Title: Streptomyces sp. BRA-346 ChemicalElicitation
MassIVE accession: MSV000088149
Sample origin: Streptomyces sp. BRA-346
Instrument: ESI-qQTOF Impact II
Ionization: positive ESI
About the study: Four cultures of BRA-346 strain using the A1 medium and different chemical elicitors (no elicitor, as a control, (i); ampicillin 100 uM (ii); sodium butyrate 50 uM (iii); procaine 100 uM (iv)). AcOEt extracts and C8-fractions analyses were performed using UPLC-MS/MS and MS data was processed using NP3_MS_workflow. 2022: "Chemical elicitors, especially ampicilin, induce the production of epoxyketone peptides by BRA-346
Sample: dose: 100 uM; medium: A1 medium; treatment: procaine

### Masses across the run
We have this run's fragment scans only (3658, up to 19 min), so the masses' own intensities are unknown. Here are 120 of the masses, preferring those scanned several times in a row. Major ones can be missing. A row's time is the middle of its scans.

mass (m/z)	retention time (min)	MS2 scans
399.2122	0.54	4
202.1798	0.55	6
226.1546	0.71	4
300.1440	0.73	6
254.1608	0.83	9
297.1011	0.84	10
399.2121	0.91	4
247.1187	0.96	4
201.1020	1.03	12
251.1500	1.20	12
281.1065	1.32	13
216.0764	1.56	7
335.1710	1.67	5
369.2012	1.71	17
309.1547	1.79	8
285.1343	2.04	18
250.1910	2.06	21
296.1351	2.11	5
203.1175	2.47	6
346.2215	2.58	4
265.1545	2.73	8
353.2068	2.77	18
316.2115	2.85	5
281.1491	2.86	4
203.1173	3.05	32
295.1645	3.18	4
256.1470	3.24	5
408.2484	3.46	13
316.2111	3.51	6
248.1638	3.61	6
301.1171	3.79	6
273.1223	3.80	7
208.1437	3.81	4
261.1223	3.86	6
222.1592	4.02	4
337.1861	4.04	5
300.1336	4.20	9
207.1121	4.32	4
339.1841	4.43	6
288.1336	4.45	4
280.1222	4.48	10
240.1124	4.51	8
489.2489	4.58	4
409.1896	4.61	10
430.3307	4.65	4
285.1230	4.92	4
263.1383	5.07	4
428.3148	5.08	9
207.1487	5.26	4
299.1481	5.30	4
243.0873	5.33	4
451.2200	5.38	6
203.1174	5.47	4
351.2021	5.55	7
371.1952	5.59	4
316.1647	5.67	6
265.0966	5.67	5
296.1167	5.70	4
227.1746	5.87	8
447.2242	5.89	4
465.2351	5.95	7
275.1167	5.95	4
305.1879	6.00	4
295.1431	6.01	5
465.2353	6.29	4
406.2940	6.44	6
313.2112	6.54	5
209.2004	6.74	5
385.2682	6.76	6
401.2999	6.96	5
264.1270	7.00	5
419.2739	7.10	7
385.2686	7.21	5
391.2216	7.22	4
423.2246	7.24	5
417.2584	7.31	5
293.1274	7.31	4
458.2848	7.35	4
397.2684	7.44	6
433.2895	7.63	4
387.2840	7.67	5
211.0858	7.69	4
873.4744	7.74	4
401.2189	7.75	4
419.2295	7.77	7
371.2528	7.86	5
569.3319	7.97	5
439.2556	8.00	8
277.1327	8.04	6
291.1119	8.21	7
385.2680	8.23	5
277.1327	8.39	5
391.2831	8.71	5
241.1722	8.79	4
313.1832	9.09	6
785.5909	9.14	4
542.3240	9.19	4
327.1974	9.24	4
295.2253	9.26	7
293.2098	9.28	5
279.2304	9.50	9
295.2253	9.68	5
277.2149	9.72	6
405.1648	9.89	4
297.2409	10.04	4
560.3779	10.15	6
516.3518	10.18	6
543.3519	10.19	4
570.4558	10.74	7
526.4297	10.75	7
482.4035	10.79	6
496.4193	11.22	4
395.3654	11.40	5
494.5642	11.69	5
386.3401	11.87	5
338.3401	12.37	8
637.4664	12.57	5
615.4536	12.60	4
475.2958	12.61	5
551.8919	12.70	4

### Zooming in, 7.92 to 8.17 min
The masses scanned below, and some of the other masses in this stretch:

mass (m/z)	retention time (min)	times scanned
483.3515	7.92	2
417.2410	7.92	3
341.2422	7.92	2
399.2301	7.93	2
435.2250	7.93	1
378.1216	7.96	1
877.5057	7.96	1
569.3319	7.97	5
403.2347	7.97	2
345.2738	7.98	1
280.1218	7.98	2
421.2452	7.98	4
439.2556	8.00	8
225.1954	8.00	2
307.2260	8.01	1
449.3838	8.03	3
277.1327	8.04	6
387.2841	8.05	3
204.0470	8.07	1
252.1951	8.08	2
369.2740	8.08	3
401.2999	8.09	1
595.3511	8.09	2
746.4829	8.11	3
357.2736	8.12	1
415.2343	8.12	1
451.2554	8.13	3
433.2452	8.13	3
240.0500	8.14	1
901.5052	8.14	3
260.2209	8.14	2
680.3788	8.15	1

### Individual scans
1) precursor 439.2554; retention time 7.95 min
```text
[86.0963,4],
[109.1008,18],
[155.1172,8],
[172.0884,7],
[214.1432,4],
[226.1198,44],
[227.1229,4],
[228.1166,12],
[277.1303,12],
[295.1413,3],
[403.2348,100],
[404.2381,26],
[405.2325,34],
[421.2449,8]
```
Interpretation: Losses from the precursor: 2 H2O to 403.2348. By mass alone: 109.1008 C8H13+.

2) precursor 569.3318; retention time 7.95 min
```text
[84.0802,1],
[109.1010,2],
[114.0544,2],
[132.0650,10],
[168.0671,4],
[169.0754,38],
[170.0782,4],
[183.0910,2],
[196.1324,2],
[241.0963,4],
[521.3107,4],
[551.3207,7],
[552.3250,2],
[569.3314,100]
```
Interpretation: Losses from the precursor: H2O to 551.3207. By mass alone: 132.0650 C5H10NO3+, 114.0544 C5H8NO2+, 109.1010 C8H13+. Ranked ion formulas (unconfirmed): C31H45N4O6+ 0.23.

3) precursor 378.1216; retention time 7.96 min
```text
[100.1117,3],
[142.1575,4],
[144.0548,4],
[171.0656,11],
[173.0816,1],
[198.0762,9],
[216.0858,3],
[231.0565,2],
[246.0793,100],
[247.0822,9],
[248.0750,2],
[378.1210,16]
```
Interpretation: Losses from the precursor: C5H8O4 to 246.0793.

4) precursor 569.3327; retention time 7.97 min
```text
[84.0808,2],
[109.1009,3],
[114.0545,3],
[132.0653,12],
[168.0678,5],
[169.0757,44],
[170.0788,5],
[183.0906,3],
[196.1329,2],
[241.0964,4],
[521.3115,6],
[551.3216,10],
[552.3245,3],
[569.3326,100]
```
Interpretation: Losses from the precursor: H2O to 551.3216. By mass alone: 132.0653 C5H10NO3+, 114.0545 C5H8NO2+, 109.1009 C8H13+. Ranked ion formulas (unconfirmed): C34H46N2NaO4+ 0.21.

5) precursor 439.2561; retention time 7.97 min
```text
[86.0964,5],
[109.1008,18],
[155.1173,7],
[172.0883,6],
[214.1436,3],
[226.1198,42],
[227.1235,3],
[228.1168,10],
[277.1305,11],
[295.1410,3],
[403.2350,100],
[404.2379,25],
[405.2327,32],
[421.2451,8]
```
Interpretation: Losses from the precursor: 2 H2O to 403.2350. By mass alone: 109.1008 C8H13+.

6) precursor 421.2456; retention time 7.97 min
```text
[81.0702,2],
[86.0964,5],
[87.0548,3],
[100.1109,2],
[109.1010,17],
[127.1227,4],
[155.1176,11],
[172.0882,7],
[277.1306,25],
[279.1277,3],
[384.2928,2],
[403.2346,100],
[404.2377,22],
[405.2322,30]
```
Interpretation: Losses from the precursor: H2O to 403.2346. By mass alone: 109.1010 C8H13+, 86.0964 C5H12N+.

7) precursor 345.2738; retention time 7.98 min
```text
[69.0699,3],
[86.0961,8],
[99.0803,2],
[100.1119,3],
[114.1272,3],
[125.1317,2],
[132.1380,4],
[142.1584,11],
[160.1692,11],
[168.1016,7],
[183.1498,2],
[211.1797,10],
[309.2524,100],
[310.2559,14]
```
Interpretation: Tentative composition C18H37N2O4+.
Peaks:
  86.0961 C5H12N+
  132.1380 C7H18NO+
  142.1584 C9H20N+
  160.1692 C9H22NO+ (C9H15NO3 lost)
  168.1016 C9H14NO2+
  211.1797 C12H23N2O+ (C6H14O3 lost)
  309.2524 C18H33N2O2+ (2 H2O lost)

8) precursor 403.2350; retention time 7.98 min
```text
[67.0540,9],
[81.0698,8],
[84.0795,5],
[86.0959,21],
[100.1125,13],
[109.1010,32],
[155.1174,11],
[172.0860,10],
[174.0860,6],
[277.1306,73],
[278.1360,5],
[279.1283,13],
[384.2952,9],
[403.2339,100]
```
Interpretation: By mass alone: 174.0860 C6H12N3O3+, 109.1010 C8H13+, 100.1125 C6H14N+, 86.0959 C5H12N+, 84.0795 C5H10N+, 81.0698 C6H9+, 67.0540 C5H7+. Often a marker: 86.0959 (leucine or isoleucine immonium); isomers are possible.

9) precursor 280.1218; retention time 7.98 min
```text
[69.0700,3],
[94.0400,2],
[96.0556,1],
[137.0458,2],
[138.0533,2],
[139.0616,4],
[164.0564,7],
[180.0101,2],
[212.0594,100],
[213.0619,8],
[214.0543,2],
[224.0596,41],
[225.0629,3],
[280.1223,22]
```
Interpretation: Tentative composition C12H18N5OS+.
Peaks:
  139.0616 C5H7N4O+ (C7H11NS lost)
  164.0564 C6H6N5O+ (C6H12S lost)
  212.0594 C7H10N5OS+ (C5H8 lost)
  224.0596 C8H10N5OS+ (C4H8 lost)
  280.1223 C12H18N5OS+ (precursor)

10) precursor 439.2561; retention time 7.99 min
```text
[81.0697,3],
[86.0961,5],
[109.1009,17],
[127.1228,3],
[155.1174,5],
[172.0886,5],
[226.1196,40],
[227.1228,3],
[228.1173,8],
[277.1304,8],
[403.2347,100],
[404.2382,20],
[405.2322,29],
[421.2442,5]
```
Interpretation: Losses from the precursor: 2 H2O to 403.2347. By mass alone: 109.1009 C8H13+, 86.0961 C5H12N+.

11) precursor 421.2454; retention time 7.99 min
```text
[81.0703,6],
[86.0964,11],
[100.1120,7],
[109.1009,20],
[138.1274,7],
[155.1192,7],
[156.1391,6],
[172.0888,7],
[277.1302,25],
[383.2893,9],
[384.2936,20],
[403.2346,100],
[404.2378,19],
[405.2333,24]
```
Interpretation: Losses from the precursor: H2O to 403.2346. By mass alone: 138.1274 C9H16N+, 109.1009 C8H13+, 100.1120 C6H14N+, 86.0964 C5H12N+, 81.0703 C6H9+.

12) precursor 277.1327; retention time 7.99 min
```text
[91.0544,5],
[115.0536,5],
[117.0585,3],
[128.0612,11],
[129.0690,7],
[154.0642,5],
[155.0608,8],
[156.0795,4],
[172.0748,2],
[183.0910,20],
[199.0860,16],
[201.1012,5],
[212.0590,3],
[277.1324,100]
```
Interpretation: Composition C18H17N2O+; not identified further.
Peaks:
  91.0544 C7H7+ (C11H10N2O lost)
  115.0536 C9H7+ (C9H10N2O lost)
  128.0612 C10H8+•
  129.0690 C10H9+ (C8H8N2O lost)
  154.0642 C11H8N+ (C7H9NO lost)
  155.0608 C10H7N2+ (C8H10O lost)
  156.0795 C11H10N+ (C7H7NO lost)
  172.0748 C11H10NO+ (C7H7N lost)
  183.0910 C12H11N2+ (C6H6O lost)
  199.0860 C12H11N2O+ (C6H6 lost)
  201.1012 C12H13N2O+ (C6H4 lost)
  277.1324 C18H17N2O+ (precursor)

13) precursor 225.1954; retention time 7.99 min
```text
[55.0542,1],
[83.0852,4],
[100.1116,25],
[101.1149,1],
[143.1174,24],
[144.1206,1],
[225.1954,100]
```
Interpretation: Tentatively Dicyclohexylurea, O=C(NC1CCCCC1)NC1CCCCC1 (C13H24N2O, [M+H]+). Likely class: Organic carbonic acids and derivatives.
Peaks:
  83.0852 C6H11+ (C7H14N2O lost)
  100.1116 C6H14N+ (C7H11NO lost)
  143.1174 C7H15N2O+ (C6H10 lost)
  225.1954 C13H25N2O+ (precursor)
Candidates for C13H24N2O [M+H]+, with the chance of each:
  Dicyclohexylurea, O=C(NC1CCCCC1)NC1CCCCC1 (0.54)
  other (0.46)

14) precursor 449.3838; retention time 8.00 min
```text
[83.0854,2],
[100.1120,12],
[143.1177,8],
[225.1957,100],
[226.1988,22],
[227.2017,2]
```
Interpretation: Composition C26H49N4O2+; not identified further. Likely class: Organic carbonic acids and derivatives.
Peaks:
  100.1120 C6H14N+
  143.1177 C7H15N2O+
  225.1957 C13H25N2O+

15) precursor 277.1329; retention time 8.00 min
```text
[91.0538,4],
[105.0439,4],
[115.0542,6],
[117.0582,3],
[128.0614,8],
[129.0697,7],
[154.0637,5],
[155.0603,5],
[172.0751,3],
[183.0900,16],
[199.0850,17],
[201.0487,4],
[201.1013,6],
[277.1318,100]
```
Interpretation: Composition C18H17N2O+; not identified further.
Peaks:
  91.0538 C7H7+ (C11H10N2O lost)
  105.0439 C6H5N2+ (C12H12O lost)
  115.0542 C9H7+ (C9H10N2O lost)
  128.0614 C10H8+•
  129.0697 C10H9+ (C8H8N2O lost)
  154.0637 C11H8N+ (C7H9NO lost)
  155.0603 C10H7N2+ (C8H10O lost)
  172.0751 C11H10NO+ (C7H7N lost)
  183.0900 C12H11N2+ (C6H6O lost)
  199.0850 C12H11N2O+ (C6H6 lost)
  201.1013 C12H13N2O+ (C6H4 lost)
  277.1318 C18H17N2O+ (precursor)

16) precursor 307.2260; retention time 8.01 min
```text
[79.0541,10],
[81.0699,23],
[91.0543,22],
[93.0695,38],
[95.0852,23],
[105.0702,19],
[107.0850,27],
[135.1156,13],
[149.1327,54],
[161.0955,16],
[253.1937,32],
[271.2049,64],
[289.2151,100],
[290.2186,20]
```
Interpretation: Composition C19H31O3+; not identified further.
Peaks:
  79.0541 C6H7+
  81.0699 C6H9+
  91.0543 C7H7+
  93.0695 C7H9+
  95.0852 C7H11+
  105.0702 C8H9+
  107.0850 C8H11+
  135.1156 C10H15+ (C9H16O3 lost)
  149.1327 C11H17+ (C8H14O3 lost)
  161.0955 C11H13O+ (C8H18O2 lost)
  253.1937 C19H25+ (3 H2O lost)
  271.2049 C19H27O+ (2 H2O lost)
  289.2151 C19H29O2+ (H2O lost)
Candidates for C19H30O3 [M+H]+, with the chance of each:
  3,17-Dihydroxyandrostan-11-one #, CC12CC(=O)C3C(CCC4CC(O)CCC43C)C1CCC2O (0.16)
  Oxandrolone, CC12COC(=O)CC1CCC1C2CCC2(C)C1CCC2(C)O (0.08)
  16-alpha-hydroxyandrosterone, CC12CCC3C(CCC4CC(O)CCC43C)C1CC(O)C2=O (0.06)
  CC12CC(=O)C3C(CCC4CC(O)CCC43C)C1CC(O)C2 (0.05)
  other (0.65)

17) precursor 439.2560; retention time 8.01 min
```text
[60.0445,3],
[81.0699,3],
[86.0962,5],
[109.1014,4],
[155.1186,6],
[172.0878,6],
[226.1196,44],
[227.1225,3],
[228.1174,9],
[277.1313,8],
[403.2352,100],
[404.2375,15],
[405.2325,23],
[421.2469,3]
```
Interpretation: Tentative composition C21H40KN2O5+. Another ion of the same compound would help confirm this.
Peaks:
  86.0962 C5H12N+
  155.1186 C8H15N2O+
  226.1196 C10H21KNO2+
  277.1313 C13H22KN2O2+ (C8H18O3 lost)
  403.2352 C21H36KN2O3+ (2 H2O lost)

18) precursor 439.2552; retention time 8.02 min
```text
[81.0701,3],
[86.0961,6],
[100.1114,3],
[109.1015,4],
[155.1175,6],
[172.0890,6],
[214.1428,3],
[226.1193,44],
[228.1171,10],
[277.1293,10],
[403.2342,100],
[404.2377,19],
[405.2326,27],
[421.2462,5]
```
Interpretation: Tentative composition C21H40KN2O5+. Another ion of the same compound would help confirm this.
Peaks:
  86.0961 C5H12N+
  155.1175 C8H15N2O+
  226.1193 C10H21KNO2+
  277.1293 C13H22KN2O2+ (C8H18O3 lost)
  403.2342 C21H36KN2O3+ (2 H2O lost)
  421.2462 C21H38KN2O4+ (H2O lost)

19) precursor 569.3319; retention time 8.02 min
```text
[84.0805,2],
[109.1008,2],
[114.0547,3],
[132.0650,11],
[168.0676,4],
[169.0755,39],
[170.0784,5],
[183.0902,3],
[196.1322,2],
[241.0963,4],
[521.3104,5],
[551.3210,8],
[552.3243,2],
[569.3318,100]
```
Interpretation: Losses from the precursor: H2O to 551.3210. By mass alone: 132.0650 C5H10NO3+, 114.0547 C5H8NO2+, 109.1008 C8H13+. Ranked ion formulas (unconfirmed): C31H45N4O6+ 0.19.

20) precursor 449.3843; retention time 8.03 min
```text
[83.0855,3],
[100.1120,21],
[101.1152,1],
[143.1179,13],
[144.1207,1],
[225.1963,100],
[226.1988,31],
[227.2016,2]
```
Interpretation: Composition C26H49N4O2+; not identified further. Likely class: Organic carbonic acids and derivatives.
Peaks:
  100.1120 C6H14N+
  143.1179 C7H15N2O+
  225.1963 C13H25N2O+

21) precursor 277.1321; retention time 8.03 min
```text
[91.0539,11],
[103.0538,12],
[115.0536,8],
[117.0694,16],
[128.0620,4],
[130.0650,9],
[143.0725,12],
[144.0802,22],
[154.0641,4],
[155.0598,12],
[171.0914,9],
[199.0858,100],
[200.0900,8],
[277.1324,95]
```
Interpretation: Composition C18H17N2O+; not identified further. Likely class: Diazines.
Peaks:
  91.0539 C7H7+ (C11H10N2O lost)
  103.0538 C8H7+ (C10H10N2O lost)
  115.0536 C9H7+ (C9H10N2O lost)
  117.0694 C9H9+ (C9H8N2O lost)
  130.0650 C9H8N+ (C9H9NO lost)
  143.0725 C10H9N+•
  144.0802 C10H10N+ (C8H7NO lost)
  155.0598 C10H7N2+ (C8H10O lost)
  171.0914 C11H11N2+ (C7H6O lost)
  199.0858 C12H11N2O+ (C6H6 lost)
  277.1324 C18H17N2O+ (precursor)

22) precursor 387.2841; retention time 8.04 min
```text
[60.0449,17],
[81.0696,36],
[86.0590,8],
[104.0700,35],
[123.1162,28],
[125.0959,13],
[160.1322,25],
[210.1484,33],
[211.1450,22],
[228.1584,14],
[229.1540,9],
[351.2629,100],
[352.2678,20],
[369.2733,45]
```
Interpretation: Composition C20H39N2O5+; not identified further. Another ion of the same compound would help confirm this.
Peaks:
  60.0449 C2H6NO+
  81.0696 C6H9+
  86.0590 C4H8NO+
  104.0700 C4H10NO2+
  123.1162 C9H15+
  125.0959 C8H13O+
  160.1322 C8H18NO2+
  210.1484 C12H20NO2+ (C8H19NO3 lost)
  211.1450 C11H19N2O2+ (C9H20O3 lost)
  228.1584 C12H22NO3+ (C8H17NO2 lost)
  229.1540 C11H21N2O3+ (C9H18O2 lost)
  351.2629 C20H35N2O3+ (2 H2O lost)
  369.2733 C20H37N2O4+ (H2O lost)

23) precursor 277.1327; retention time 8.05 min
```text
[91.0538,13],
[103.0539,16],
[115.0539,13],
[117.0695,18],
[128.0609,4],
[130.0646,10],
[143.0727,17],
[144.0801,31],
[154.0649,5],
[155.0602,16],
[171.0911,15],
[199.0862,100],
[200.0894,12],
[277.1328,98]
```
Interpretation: Composition C18H17N2O+; not identified further. Likely class: Diazines.
Peaks:
  91.0538 C7H7+ (C11H10N2O lost)
  103.0539 C8H7+ (C10H10N2O lost)
  115.0539 C9H7+ (C9H10N2O lost)
  117.0695 C9H9+ (C9H8N2O lost)
  130.0646 C9H8N+ (C9H9NO lost)
  143.0727 C10H9N+•
  144.0801 C10H10N+ (C8H7NO lost)
  154.0649 C11H8N+ (C7H9NO lost)
  155.0602 C10H7N2+ (C8H10O lost)
  171.0911 C11H11N2+ (C7H6O lost)
  199.0862 C12H11N2O+ (C6H6 lost)
  277.1328 C18H17N2O+ (precursor)

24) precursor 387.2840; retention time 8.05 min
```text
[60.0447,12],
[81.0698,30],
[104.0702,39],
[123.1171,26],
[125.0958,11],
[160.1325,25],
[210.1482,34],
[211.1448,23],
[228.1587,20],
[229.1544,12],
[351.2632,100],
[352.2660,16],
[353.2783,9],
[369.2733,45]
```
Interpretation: Composition C20H39N2O5+; not identified further. Another ion of the same compound would help confirm this.
Peaks:
  60.0447 C2H6NO+
  81.0698 C6H9+
  104.0702 C4H10NO2+
  123.1171 C9H15+
  125.0958 C8H13O+
  160.1325 C8H18NO2+
  210.1482 C12H20NO2+ (C8H19NO3 lost)
  211.1448 C11H19N2O2+ (C9H20O3 lost)
  228.1587 C12H22NO3+ (C8H17NO2 lost)
  229.1544 C11H21N2O3+ (C9H18O2 lost)
  351.2632 C20H35N2O3+ (2 H2O lost)
  369.2733 C20H37N2O4+ (H2O lost)

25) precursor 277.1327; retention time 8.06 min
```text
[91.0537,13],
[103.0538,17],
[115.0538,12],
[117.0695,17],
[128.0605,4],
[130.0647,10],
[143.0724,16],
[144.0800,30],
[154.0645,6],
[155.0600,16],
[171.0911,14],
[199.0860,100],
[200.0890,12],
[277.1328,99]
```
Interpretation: Composition C18H17N2O+; not identified further. Likely class: Diazines.
Peaks:
  91.0537 C7H7+ (C11H10N2O lost)
  103.0538 C8H7+ (C10H10N2O lost)
  115.0538 C9H7+ (C9H10N2O lost)
  117.0695 C9H9+ (C9H8N2O lost)
  130.0647 C9H8N+ (C9H9NO lost)
  143.0724 C10H9N+•
  144.0800 C10H10N+ (C8H7NO lost)
  154.0645 C11H8N+ (C7H9NO lost)
  155.0600 C10H7N2+ (C8H10O lost)
  171.0911 C11H11N2+ (C7H6O lost)
  199.0860 C12H11N2O+ (C6H6 lost)
  277.1328 C18H17N2O+ (precursor)

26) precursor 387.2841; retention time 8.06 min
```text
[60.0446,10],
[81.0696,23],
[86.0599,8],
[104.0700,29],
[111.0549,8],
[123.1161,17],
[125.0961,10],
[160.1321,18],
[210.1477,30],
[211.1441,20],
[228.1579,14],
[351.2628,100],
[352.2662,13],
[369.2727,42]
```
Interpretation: Composition C20H39N2O5+; not identified further. Another ion of the same compound would help confirm this.
Peaks:
  60.0446 C2H6NO+
  81.0696 C6H9+
  86.0599 C4H8NO+
  104.0700 C4H10NO2+
  111.0549 C5H7N2O+
  123.1161 C9H15+
  125.0961 C8H13O+
  160.1321 C8H18NO2+
  210.1477 C12H20NO2+ (C8H19NO3 lost)
  211.1441 C11H19N2O2+ (C9H20O3 lost)
  228.1579 C12H22NO3+ (C8H17NO2 lost)
  351.2628 C20H35N2O3+ (2 H2O lost)
  369.2727 C20H37N2O4+ (H2O lost)

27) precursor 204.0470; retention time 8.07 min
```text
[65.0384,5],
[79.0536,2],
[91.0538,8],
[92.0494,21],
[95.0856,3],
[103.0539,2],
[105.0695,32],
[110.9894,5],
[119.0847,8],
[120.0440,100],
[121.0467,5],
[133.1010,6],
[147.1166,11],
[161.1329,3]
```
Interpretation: Composition C11H10NOS+; not identified further.
Peaks:
  65.0384 C5H5+ (C6H5NOS lost)
  91.0538 C7H7+ (C4H3NOS lost)
  92.0494 C6H6N+ (C5H4OS lost)
  105.0695 C8H9+ (C3HNOS lost)
  110.9894 C5H3OS+ (C6H7N lost)
  120.0440 C7H6NO+ (C4H4S lost)

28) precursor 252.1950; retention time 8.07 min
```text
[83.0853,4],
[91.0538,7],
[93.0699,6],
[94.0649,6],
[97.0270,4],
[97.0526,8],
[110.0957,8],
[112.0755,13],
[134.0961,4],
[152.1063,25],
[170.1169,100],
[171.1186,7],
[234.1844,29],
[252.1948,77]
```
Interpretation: Composition C15H26NO2+; not identified further.
Peaks:
  83.0853 C6H11+ (C9H15NO2 lost)
  91.0538 C7H7+ (C8H19NO2 lost)
  93.0699 C7H9+ (C8H17NO2 lost)
  94.0649 C6H8N+ (C9H18O2 lost)
  110.0957 C7H12N+ (C8H14O2 lost)
  112.0755 C6H10NO+ (C9H16O lost)
  134.0961 C9H12N+ (C6H14O2 lost)
  152.1063 C9H14NO+ (C6H12O lost)
  170.1169 C9H16NO2+ (C6H10 lost)
  234.1844 C15H24NO+ (H2O lost)
  252.1948 C15H26NO2+ (precursor)

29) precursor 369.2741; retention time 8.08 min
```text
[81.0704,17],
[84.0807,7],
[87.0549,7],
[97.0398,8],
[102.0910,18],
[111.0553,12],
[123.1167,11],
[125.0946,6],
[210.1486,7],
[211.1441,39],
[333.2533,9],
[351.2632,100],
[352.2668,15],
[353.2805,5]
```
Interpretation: Composition C20H37N2O4+; not identified further.
Peaks:
  81.0704 C6H9+
  84.0807 C5H10N+
  87.0549 C3H7N2O+
  97.0398 C4H5N2O+
  102.0910 C5H12NO+
  111.0553 C5H7N2O+
  123.1167 C9H15+
  125.0946 C8H13O+
  210.1486 C12H20NO2+ (C8H17NO2 lost)
  211.1441 C11H19N2O2+ (C9H18O2 lost)
  333.2533 C20H33N2O2+ (2 H2O lost)
  351.2632 C20H35N2O3+ (H2O lost)

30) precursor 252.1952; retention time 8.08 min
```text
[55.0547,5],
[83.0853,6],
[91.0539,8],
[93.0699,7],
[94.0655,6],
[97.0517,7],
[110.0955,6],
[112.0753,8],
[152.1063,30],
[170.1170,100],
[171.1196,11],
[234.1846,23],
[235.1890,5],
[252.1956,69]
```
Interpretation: Composition C15H26NO2+; not identified further.
Peaks:
  55.0547 C4H7+ (C11H19NO2 lost)
  83.0853 C6H11+ (C9H15NO2 lost)
  91.0539 C7H7+ (C8H19NO2 lost)
  93.0699 C7H9+ (C8H17NO2 lost)
  94.0655 C6H8N+ (C9H18O2 lost)
  110.0955 C7H12N+ (C8H14O2 lost)
  112.0753 C6H10NO+ (C9H16O lost)
  152.1063 C9H14NO+ (C6H12O lost)
  170.1170 C9H16NO2+ (C6H10 lost)
  234.1846 C15H24NO+ (H2O lost)
  252.1956 C15H26NO2+ (precursor)

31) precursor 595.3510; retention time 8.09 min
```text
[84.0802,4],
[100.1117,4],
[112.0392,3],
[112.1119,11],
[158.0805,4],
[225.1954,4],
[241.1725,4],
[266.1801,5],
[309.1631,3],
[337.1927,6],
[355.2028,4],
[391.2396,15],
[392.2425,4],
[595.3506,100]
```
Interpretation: By mass alone: 112.1119 C7H14N+, 112.0392 C5H6NO2+, 100.1117 C6H14N+, 84.0802 C5H10N+. Often a marker: 84.0802 (lysine or pipecolate immonium); isomers are possible.

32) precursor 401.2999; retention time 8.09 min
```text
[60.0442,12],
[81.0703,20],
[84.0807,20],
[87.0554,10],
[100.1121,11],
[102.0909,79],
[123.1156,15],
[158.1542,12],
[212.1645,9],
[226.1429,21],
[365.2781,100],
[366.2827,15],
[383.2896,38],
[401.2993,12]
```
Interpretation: C21H41N2O5+; most likely C21H40N2O5 as [M+H]+. No structure assigned.
Peaks:
  60.0442 C2H6NO+
  81.0703 C6H9+
  84.0807 C5H10N+
  87.0554 C3H7N2O+
  100.1121 C6H14N+
  102.0909 C5H12NO+
  123.1156 C9H15+
  158.1542 C9H20NO+
  212.1645 C12H22NO2+ (C9H19NO3 lost)
  226.1429 C12H20NO3+ (C9H21NO2 lost)
  365.2781 C21H37N2O3+ (2 H2O lost)
  383.2896 C21H39N2O4+ (H2O lost)
  401.2993 C21H41N2O5+ (precursor)

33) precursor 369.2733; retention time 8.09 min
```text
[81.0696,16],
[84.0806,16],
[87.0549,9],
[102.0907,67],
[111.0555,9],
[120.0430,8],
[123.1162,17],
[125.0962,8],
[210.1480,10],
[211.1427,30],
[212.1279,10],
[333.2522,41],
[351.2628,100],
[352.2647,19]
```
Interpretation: Composition C20H37N2O4+; not identified further.
Peaks:
  81.0696 C6H9+
  84.0806 C5H10N+
  87.0549 C3H7N2O+
  102.0907 C5H12NO+
  111.0555 C5H7N2O+
  120.0430 C7H6NO+
  123.1162 C9H15+
  125.0962 C8H13O+
  210.1480 C12H20NO2+ (C8H17NO2 lost)
  211.1427 C11H19N2O2+ (C9H18O2 lost)
  212.1279 C11H18NO3+ (C9H19NO lost)
  333.2522 C20H33N2O2+ (2 H2O lost)
  351.2628 C20H35N2O3+ (H2O lost)

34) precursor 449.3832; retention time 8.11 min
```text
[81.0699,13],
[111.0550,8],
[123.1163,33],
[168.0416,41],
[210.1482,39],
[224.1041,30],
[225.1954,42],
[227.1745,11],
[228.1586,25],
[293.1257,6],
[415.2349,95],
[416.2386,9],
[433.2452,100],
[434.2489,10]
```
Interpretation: Composition C26H49N4O2+; not identified further. A better scan would help confirm this.

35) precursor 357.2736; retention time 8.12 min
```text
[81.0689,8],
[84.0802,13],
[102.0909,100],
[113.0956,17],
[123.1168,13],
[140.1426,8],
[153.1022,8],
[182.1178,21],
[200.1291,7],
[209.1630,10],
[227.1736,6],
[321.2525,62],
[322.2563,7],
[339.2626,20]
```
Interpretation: C19H37N2O4+; most likely C19H36N2O4 as [M+H]+. No structure assigned.
Peaks:
  81.0689 C6H9+
  84.0802 C5H10N+
  102.0909 C5H12NO+
  113.0956 C7H13O+
  123.1168 C9H15+
  140.1426 C9H18N+
  153.1022 C8H13N2O+
  182.1178 C10H16NO2+ (C9H21NO2 lost)
  209.1630 C12H21N2O+ (C7H16O3 lost)
  227.1736 C12H23N2O2+ (C7H14O2 lost)
  321.2525 C19H33N2O2+ (2 H2O lost)
  339.2626 C19H35N2O3+ (H2O lost)

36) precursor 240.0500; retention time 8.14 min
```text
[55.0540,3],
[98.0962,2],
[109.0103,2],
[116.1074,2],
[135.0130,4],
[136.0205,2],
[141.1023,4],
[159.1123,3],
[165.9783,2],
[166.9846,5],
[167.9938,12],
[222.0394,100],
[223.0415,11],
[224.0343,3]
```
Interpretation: Tentatively 1-(1,3-benzothiazol-2-ylsulfanyl)-2-methylpropan-2-ol, CC(C)(O)CSc1nc2ccccc2s1 (C11H13NOS2, [M+H]+). Likely class: Benzothiazoles.
Peaks:
  167.9938 C7H6NS2+ (C4H8O lost)
  222.0394 C11H12NS2+ (H2O lost)
Candidates for C11H13NOS2 [M+H]+, with the chance of each:
  1-(1,3-benzothiazol-2-ylsulfanyl)-2-methylpropan-2-ol, CC(C)(O)CSc1nc2ccccc2s1 (0.61)
  other (0.39)

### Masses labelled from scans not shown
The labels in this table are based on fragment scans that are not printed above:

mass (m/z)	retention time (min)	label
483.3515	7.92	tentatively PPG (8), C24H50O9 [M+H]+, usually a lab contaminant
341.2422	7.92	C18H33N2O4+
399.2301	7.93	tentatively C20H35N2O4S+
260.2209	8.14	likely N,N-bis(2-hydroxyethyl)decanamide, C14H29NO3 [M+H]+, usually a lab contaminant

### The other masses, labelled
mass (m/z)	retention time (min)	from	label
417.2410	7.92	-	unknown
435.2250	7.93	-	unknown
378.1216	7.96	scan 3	unknown
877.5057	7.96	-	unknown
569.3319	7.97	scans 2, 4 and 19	unknown
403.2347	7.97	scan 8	unknown
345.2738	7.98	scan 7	tentatively C18H37N2O4+
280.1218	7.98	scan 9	tentatively C12H18N5OS+
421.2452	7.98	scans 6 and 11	unknown
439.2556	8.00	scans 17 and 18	tentatively C21H40KN2O5+
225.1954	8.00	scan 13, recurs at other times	tentatively Dicyclohexylurea, C13H24N2O [M+H]+, usually a lab contaminant (perhaps background, or a peak's tail)
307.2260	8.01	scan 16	C19H31O3+
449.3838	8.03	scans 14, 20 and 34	C26H49N4O2+
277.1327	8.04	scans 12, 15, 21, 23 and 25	C18H17N2O+
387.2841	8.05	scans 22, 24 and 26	probably C20H39N2O5+
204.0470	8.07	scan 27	C11H10NOS+
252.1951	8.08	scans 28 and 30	C15H26NO2+
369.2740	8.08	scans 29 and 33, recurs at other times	C20H37N2O4+ (perhaps background, or a peak's tail)
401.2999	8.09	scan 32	probably C21H40N2O5 [M+H]+
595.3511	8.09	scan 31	unknown
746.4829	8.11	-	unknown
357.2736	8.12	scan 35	probably C19H36N2O4 [M+H]+
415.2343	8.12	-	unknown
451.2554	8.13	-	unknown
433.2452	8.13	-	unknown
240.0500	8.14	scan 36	tentatively 1-(1,3-benzothiazol-2-ylsulfanyl)-2-methylpropan-2-ol, C11H13NOS2 [M+H]+, usually a lab contaminant
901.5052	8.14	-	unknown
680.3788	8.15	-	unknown